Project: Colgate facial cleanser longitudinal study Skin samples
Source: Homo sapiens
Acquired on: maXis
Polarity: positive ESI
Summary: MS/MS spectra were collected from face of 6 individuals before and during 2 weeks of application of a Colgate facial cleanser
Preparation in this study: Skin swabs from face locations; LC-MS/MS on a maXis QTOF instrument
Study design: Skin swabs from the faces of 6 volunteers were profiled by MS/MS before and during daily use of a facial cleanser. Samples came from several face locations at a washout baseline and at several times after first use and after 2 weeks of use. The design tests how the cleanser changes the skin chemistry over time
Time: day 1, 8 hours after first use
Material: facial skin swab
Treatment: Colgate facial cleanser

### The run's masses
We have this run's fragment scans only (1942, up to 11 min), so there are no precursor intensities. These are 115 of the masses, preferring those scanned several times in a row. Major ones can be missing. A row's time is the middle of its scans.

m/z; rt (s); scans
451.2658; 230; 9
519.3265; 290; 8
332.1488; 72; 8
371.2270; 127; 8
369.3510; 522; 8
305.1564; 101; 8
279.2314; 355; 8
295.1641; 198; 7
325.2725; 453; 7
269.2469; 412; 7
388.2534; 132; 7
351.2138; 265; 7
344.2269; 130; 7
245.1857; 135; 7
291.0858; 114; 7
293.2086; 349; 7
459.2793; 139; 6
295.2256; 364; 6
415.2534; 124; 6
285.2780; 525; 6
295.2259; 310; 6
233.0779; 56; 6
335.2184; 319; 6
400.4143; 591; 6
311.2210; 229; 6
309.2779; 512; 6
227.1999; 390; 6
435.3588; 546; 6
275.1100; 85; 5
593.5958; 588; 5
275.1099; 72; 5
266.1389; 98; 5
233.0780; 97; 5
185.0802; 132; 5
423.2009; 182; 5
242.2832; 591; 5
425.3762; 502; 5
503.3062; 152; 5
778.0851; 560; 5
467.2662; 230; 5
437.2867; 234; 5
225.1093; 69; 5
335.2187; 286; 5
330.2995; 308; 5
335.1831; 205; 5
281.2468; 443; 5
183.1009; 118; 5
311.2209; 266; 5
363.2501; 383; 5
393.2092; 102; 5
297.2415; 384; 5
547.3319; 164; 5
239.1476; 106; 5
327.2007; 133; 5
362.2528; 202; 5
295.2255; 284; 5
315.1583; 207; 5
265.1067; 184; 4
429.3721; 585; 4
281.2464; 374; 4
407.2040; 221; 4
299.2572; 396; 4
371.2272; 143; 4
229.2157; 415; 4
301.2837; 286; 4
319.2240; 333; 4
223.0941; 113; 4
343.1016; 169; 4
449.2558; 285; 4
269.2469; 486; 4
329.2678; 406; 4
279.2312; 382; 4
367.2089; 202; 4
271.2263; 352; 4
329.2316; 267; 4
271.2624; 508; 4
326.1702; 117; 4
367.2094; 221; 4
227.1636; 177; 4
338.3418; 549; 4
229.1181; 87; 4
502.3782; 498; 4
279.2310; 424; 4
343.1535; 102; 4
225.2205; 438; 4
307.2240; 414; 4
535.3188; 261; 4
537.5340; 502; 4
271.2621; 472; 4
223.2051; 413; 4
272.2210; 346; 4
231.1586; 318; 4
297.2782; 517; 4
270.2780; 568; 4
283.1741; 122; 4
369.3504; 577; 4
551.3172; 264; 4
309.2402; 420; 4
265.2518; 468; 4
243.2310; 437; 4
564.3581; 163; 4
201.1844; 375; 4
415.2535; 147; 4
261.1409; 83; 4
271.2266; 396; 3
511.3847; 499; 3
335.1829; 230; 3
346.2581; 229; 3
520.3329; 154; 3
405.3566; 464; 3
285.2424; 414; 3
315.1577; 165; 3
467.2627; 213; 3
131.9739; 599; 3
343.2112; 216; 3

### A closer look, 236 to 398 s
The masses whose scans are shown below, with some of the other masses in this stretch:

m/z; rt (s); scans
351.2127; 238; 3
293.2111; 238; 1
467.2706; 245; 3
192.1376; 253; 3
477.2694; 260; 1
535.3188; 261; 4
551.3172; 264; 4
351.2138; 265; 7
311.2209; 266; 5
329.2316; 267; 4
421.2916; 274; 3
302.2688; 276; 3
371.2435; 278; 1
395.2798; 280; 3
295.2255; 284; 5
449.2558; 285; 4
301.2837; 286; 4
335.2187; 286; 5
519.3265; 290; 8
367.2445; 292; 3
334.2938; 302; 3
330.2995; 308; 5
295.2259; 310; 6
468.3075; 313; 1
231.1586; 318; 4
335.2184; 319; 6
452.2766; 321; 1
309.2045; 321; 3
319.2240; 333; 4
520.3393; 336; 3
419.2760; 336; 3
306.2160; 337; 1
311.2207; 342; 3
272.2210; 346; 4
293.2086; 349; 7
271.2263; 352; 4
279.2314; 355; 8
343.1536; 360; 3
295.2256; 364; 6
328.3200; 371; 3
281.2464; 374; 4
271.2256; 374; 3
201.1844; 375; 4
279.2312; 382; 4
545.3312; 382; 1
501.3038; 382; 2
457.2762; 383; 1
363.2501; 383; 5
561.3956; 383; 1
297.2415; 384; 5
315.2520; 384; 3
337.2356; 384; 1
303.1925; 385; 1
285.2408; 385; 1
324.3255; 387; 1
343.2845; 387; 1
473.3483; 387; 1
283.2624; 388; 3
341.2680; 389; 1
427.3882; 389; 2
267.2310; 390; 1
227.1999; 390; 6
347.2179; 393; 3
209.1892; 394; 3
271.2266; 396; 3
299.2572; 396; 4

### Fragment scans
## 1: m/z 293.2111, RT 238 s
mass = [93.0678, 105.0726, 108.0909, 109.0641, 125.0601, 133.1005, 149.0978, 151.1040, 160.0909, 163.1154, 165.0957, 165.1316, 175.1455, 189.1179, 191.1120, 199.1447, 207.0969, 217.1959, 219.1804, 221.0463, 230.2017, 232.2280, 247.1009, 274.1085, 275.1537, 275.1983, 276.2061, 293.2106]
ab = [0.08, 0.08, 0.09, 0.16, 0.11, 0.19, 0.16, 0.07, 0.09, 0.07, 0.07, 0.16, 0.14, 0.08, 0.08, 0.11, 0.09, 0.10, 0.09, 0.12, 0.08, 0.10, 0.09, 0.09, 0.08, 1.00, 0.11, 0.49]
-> The ion is C18H29O3+. Confidence 0.97.
Peaks:
109.0641: C7H9O+
125.0601: C7H9O2+
133.1005: C10H13+
217.1959: C16H25+
275.1983: C18H27O2+
293.2106: C18H29O3+ (precursor)

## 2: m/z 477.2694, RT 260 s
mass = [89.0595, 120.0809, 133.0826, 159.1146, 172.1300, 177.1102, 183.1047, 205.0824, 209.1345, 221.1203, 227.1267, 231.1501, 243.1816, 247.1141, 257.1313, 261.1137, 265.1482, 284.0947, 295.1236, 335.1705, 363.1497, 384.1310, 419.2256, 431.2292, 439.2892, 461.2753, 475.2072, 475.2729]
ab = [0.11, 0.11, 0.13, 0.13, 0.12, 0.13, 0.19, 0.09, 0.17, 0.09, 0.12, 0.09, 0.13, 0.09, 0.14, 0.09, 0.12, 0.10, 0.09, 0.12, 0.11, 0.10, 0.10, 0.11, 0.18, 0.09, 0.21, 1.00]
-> Neutral losses: C2H6O to 431.2292. Small ions: 120.0809 C8H10N+, 89.0595 C4H9O2+. Formula: undetermined. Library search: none.

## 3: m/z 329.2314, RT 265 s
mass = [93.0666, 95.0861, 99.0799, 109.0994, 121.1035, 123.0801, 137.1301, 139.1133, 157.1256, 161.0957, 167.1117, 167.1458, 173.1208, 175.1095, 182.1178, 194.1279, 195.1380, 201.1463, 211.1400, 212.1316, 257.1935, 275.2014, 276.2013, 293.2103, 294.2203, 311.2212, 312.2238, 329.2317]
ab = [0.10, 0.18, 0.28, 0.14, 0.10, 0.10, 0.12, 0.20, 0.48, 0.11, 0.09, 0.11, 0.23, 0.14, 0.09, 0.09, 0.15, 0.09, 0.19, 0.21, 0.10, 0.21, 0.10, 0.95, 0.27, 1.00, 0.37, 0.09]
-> The ion is C18H33O5+. Confidence 0.95. Class: Fatty Acyls.
Peaks:
95.0861: C7H11+
99.0799: C6H11O+
123.0801: C8H11O+
161.0957: C11H13O+
195.1380: C12H19O2+
275.2014: C18H27O2+
293.2103: C18H29O3+
311.2212: C18H31O4+
329.2317: C18H33O5+ (precursor)

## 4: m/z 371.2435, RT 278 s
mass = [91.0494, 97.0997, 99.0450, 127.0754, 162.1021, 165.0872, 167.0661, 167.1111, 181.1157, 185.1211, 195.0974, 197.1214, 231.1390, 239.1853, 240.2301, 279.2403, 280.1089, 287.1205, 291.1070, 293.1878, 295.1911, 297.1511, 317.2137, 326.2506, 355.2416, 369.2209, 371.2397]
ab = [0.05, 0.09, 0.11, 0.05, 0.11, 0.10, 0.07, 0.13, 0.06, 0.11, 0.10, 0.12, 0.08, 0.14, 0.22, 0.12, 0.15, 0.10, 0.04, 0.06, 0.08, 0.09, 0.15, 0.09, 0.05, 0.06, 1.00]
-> Neutral losses: 3 H2O to 317.2137. Small ions: 99.0450 C5H7O2+, 97.0997 C7H13+. Formula: undetermined. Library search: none.

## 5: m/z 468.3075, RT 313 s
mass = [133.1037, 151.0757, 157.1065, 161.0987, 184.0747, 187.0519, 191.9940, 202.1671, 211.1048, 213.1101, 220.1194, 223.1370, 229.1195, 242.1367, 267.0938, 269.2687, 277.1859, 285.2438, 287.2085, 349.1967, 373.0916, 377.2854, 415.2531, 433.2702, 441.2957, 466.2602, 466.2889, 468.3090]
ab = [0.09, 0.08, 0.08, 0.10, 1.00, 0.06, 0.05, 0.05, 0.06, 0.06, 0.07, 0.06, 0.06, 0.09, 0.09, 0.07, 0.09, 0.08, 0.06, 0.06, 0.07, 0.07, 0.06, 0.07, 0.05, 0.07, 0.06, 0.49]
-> Ion formula probably C22H47NO7P+. Confidence 0.90.
Peaks:
151.0757: C9H11O2+
184.0747: C12H10NO+
187.0519: C8H12O3P+
213.1101: C11H17O4+
229.1195: C8H22O5P+
242.1367: C12H20NO4+
433.2702: C22H42O6P+
441.2957: C21H46O7P+
468.3090: C22H47NO7P+ (precursor)

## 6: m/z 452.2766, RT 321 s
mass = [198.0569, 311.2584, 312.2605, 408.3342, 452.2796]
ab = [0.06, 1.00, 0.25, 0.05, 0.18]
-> Lipid: LPE 16:1 (C21H42NO7P, [M+H]+). The chain is known only by its carbons and double bonds.
Peaks:
311.2584: C19H35O3+
452.2796: C21H43NO7P+ (precursor)

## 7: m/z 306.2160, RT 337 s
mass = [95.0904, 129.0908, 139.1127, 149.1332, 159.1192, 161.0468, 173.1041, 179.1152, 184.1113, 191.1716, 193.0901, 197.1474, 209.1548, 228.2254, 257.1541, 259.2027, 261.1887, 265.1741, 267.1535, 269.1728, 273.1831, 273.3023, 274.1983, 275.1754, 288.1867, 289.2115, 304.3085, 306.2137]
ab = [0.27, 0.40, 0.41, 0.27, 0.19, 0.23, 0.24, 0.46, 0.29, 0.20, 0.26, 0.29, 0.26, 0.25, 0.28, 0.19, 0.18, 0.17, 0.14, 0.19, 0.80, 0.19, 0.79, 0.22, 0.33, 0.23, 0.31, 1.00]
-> Neutral losses: CH5N to 275.1754. Small ions: 149.1332 C11H17+, 139.1127 C9H15O+. Formula: undetermined. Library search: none.

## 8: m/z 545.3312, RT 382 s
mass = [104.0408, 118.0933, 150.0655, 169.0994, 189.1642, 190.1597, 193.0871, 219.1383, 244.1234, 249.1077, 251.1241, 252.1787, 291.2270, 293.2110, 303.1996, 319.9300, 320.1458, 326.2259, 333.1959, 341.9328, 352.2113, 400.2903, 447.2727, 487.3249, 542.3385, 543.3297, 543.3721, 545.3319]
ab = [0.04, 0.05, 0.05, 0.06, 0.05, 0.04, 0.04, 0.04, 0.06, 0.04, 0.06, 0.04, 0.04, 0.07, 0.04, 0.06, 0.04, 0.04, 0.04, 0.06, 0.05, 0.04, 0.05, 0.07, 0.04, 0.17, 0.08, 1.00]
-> Ion formula probably C26H50NaO10+. This scan alone may not settle the call.

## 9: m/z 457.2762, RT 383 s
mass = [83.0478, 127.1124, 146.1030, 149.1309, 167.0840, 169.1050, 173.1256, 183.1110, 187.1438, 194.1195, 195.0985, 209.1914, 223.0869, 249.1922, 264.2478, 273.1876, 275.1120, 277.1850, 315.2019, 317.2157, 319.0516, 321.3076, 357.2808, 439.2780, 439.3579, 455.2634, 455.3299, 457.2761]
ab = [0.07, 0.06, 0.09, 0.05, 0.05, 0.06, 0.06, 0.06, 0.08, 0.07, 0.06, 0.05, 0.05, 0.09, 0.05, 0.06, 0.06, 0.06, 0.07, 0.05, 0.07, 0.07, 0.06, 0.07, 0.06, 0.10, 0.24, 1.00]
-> Ion formula probably C22H42NaO8+. This scan alone may not settle the call.

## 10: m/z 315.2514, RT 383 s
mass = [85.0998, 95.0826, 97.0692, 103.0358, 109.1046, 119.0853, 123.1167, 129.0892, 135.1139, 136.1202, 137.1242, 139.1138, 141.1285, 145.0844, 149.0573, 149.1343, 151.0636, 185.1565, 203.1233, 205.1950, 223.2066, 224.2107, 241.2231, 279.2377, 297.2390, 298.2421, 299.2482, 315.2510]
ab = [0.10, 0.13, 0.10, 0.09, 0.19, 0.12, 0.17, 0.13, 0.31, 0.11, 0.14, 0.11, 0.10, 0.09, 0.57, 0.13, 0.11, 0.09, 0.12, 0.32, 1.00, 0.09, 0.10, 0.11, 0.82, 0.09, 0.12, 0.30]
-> Probably MG 15:1, C18H34O4, as [M+H]+.

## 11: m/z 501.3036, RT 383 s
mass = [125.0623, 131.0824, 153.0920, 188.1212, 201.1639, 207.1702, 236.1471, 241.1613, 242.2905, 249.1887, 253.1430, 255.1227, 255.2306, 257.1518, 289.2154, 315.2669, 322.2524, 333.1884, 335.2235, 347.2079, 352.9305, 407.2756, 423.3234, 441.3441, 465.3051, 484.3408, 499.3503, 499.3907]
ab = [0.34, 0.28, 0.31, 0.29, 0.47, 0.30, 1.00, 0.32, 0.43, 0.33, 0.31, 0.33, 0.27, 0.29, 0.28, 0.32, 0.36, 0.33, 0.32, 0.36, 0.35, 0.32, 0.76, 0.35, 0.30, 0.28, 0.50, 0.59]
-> The ion is C24H46NaO9+. This scan alone may not settle the call. Some main peaks are unassigned, so the spectrum may be mixed.

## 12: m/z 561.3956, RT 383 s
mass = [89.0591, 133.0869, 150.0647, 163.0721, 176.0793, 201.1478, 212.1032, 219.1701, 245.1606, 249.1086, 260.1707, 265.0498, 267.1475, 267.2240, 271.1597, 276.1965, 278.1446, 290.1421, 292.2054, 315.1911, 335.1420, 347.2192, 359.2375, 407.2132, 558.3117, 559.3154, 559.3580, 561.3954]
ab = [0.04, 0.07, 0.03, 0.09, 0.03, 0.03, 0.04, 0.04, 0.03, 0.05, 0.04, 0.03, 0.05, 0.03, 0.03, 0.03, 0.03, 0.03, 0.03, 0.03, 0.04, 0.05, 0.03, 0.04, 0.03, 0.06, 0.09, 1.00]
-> Ion formula probably C28H58NaO9+. Another ion of the same compound would help confirm this.

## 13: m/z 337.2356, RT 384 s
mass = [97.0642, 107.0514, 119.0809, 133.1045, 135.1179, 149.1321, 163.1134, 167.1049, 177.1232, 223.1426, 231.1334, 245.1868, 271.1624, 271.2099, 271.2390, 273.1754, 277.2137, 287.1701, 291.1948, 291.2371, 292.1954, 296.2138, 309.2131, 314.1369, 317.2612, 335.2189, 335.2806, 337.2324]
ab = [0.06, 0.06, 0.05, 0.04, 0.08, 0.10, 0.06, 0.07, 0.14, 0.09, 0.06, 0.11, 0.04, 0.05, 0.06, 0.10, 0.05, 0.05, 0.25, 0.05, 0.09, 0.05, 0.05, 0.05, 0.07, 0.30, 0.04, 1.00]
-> Comes out with scan 10, and the two masses fit one molecule, C18H34O4, as [M+H]+ there and [M+Na]+ here. That would make the ion C18H34NaO4+.

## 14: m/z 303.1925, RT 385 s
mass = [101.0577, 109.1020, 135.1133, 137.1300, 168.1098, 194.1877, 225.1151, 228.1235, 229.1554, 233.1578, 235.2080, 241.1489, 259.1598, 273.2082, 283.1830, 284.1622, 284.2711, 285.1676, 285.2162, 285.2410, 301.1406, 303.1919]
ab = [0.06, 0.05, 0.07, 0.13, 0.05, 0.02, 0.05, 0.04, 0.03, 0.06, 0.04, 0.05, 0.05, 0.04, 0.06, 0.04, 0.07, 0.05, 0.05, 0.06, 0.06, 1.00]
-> Ion formula probably C17H28NaO3+. Another ion of the same compound would help confirm this.

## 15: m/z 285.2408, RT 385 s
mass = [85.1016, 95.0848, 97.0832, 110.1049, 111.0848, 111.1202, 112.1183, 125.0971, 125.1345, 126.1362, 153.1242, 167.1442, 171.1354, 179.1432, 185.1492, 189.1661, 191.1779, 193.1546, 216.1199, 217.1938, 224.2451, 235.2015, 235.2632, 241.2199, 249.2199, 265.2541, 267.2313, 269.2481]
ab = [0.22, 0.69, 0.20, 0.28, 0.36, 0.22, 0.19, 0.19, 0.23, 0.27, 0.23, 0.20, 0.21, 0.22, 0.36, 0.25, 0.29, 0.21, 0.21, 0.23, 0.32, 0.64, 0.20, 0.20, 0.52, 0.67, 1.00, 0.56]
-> Neutral losses: H2O to 267.2313, 2 H2O to 249.2199. Small ions: 85.1016 C6H13+. Formula: undetermined. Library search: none.

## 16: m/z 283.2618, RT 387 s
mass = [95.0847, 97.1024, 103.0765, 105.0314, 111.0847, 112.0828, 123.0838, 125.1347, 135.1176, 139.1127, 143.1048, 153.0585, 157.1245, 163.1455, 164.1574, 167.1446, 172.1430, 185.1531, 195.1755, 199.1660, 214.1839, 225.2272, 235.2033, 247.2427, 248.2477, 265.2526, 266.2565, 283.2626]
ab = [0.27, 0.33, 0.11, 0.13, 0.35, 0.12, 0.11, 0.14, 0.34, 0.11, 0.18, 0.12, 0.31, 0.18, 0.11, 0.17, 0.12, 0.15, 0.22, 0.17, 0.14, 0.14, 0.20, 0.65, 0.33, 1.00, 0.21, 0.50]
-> Neutral losses: H2O to 265.2526. Small ions: 139.1127 C9H15O+. Formula: undetermined. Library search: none.

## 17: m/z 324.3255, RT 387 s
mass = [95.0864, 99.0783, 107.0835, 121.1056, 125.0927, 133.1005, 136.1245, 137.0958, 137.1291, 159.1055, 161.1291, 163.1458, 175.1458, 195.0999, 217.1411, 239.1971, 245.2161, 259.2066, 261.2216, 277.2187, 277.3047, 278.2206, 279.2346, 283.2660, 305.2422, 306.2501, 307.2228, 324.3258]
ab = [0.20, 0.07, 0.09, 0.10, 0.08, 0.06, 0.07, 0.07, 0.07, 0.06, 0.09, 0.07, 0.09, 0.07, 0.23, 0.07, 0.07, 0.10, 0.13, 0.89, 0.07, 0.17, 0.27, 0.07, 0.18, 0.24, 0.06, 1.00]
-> Ion formula probably C21H42NO+. This scan alone may not settle the call. Some main peaks are unassigned, so the spectrum may be mixed.

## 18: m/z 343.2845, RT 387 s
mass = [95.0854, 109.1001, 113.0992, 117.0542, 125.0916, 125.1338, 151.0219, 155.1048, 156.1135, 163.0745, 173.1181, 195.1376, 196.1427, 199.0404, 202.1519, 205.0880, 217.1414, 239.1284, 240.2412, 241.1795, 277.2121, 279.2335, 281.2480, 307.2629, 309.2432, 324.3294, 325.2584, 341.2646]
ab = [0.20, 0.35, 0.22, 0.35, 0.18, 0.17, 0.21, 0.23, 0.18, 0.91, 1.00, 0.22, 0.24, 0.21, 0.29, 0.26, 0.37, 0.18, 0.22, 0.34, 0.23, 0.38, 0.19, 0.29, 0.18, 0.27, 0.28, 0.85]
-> Ion formula probably C20H39O4+.

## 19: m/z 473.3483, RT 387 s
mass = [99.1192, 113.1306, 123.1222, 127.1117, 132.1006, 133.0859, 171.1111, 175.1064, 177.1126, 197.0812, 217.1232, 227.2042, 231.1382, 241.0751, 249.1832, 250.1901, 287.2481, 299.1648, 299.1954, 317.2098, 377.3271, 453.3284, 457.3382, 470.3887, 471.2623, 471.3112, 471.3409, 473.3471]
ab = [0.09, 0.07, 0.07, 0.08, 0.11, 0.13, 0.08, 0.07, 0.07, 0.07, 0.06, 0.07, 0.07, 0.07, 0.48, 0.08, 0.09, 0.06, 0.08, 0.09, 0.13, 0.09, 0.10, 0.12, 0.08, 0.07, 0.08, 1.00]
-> Ion formula probably C26H49O7+. This scan alone may not settle the call.

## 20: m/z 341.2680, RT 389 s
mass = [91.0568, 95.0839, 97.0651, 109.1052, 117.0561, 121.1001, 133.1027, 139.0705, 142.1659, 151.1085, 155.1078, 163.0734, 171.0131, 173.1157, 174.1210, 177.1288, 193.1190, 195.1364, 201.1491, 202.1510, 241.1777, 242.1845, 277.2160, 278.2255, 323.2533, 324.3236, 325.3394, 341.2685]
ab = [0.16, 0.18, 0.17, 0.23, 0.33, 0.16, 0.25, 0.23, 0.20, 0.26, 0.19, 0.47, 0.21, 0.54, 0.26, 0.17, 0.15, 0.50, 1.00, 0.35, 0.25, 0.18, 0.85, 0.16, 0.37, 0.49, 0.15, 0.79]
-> Ion formula probably C20H37O4+.

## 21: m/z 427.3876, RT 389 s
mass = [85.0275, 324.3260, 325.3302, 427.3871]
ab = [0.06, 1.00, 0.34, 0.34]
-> [M+H]+ of C25H50N2O3; a weak lead is carboxymethyl-dimethyl-[3-(octadecanoylamino)propyl]azanium, CCCCCCCCCCCCCCCCCC(=O)NCCC[N+](C)(C)CC(=O)[O-] or something close to it. This scan alone may not settle the call. Confidence 0.55.
Peaks:
85.0275: C4H5O2+
324.3260: C21H42NO+
427.3871: C25H51N2O3+ (precursor)

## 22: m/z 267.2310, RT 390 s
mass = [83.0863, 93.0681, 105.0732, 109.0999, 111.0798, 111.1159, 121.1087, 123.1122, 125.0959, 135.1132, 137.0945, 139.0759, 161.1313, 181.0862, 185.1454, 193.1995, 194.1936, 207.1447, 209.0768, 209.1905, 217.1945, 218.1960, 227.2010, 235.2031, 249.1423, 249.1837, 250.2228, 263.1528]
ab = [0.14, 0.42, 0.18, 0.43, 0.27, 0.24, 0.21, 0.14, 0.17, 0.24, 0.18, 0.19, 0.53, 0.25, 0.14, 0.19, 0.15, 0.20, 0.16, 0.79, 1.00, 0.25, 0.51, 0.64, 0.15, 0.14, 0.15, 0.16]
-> Probably FA 16:2 methyl ester, C17H30O2, as [M+H]+.

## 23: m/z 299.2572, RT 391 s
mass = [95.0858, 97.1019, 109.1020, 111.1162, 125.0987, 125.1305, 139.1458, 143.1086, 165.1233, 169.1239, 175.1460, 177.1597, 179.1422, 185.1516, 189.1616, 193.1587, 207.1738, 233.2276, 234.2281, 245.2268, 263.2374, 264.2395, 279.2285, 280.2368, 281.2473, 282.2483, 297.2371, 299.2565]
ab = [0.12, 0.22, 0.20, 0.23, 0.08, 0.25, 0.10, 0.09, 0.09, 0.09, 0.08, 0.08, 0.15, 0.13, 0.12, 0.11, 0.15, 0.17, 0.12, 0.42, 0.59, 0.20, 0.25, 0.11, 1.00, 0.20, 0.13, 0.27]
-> The ion is C18H35O3+. This scan alone may not settle the call. Confidence 0.98.
Peaks:
95.0858: C7H11+
97.1019: C7H13+
109.1020: C8H13+
111.1162: C8H15+
233.2276: C17H29+
245.2268: C18H29+
263.2374: C18H31O+
281.2473: C18H33O2+
299.2565: C18H35O3+ (precursor)

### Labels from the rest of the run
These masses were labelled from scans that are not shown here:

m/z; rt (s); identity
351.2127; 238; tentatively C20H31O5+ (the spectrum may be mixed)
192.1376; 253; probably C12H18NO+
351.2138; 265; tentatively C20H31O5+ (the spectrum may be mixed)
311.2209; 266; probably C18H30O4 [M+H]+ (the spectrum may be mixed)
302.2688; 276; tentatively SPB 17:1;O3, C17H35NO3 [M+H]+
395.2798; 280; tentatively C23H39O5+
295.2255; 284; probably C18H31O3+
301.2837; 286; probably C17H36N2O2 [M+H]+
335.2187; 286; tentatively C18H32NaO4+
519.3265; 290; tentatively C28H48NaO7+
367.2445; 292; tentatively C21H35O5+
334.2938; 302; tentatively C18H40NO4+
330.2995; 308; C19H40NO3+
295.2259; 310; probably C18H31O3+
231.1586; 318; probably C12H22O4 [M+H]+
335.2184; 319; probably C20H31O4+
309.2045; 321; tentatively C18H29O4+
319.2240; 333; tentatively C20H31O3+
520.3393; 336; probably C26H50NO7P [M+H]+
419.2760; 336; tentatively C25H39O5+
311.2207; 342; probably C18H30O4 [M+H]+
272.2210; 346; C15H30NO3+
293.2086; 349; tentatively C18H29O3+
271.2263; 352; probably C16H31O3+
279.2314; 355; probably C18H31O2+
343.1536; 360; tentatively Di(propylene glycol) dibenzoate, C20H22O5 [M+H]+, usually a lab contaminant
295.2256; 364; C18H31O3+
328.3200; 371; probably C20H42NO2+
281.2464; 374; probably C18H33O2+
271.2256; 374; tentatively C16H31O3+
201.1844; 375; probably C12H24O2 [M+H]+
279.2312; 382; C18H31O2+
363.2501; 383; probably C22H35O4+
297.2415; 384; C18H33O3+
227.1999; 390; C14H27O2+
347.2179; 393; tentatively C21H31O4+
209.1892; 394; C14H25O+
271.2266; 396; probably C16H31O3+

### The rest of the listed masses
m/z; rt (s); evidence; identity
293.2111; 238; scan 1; C18H29O3+
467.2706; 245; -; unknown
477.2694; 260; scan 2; unknown
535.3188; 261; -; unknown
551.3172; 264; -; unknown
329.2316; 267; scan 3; C18H33O5+
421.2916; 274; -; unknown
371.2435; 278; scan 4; unknown
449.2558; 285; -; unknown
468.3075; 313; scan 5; tentatively C22H47NO7P+
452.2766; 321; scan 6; LPE 16:1, C21H42NO7P [M+H]+
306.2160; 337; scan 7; unknown
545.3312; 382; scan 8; tentatively C26H50NaO10+
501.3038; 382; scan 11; probably C24H46NaO9+ (the spectrum may be mixed)
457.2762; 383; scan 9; tentatively C22H42NaO8+
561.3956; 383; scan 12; tentatively C28H58NaO9+
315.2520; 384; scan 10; likely MG 15:1, C18H34O4 [M+H]+
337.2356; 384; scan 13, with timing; probably [M+Na]+ of the molecule that gives 315.2520 (likely MG 15:1)
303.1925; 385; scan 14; tentatively C17H28NaO3+
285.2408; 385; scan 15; unknown
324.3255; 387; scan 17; tentatively C21H42NO+ (the spectrum may be mixed)
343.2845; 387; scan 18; tentatively C20H39O4+
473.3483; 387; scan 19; tentatively C26H49O7+
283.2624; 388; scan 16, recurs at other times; unknown (perhaps background, or a peak's tail)
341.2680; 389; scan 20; tentatively C20H37O4+
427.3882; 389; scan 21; tentatively carboxymethyl-dimethyl-[3-(octadecanoylamino)propyl]azanium or an isomer, C25H50N2O3 [M+H]+, usually a lab contaminant
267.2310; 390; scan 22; likely FA 16:2 methyl ester, C17H30O2 [M+H]+
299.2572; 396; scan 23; probably C18H35O3+

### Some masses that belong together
- At 384 s, 2 masses probably come from one molecule, likely MG 15:1 (C18H34O4): 315.2520 [M+H]+ and 337.2356 [M+Na]+.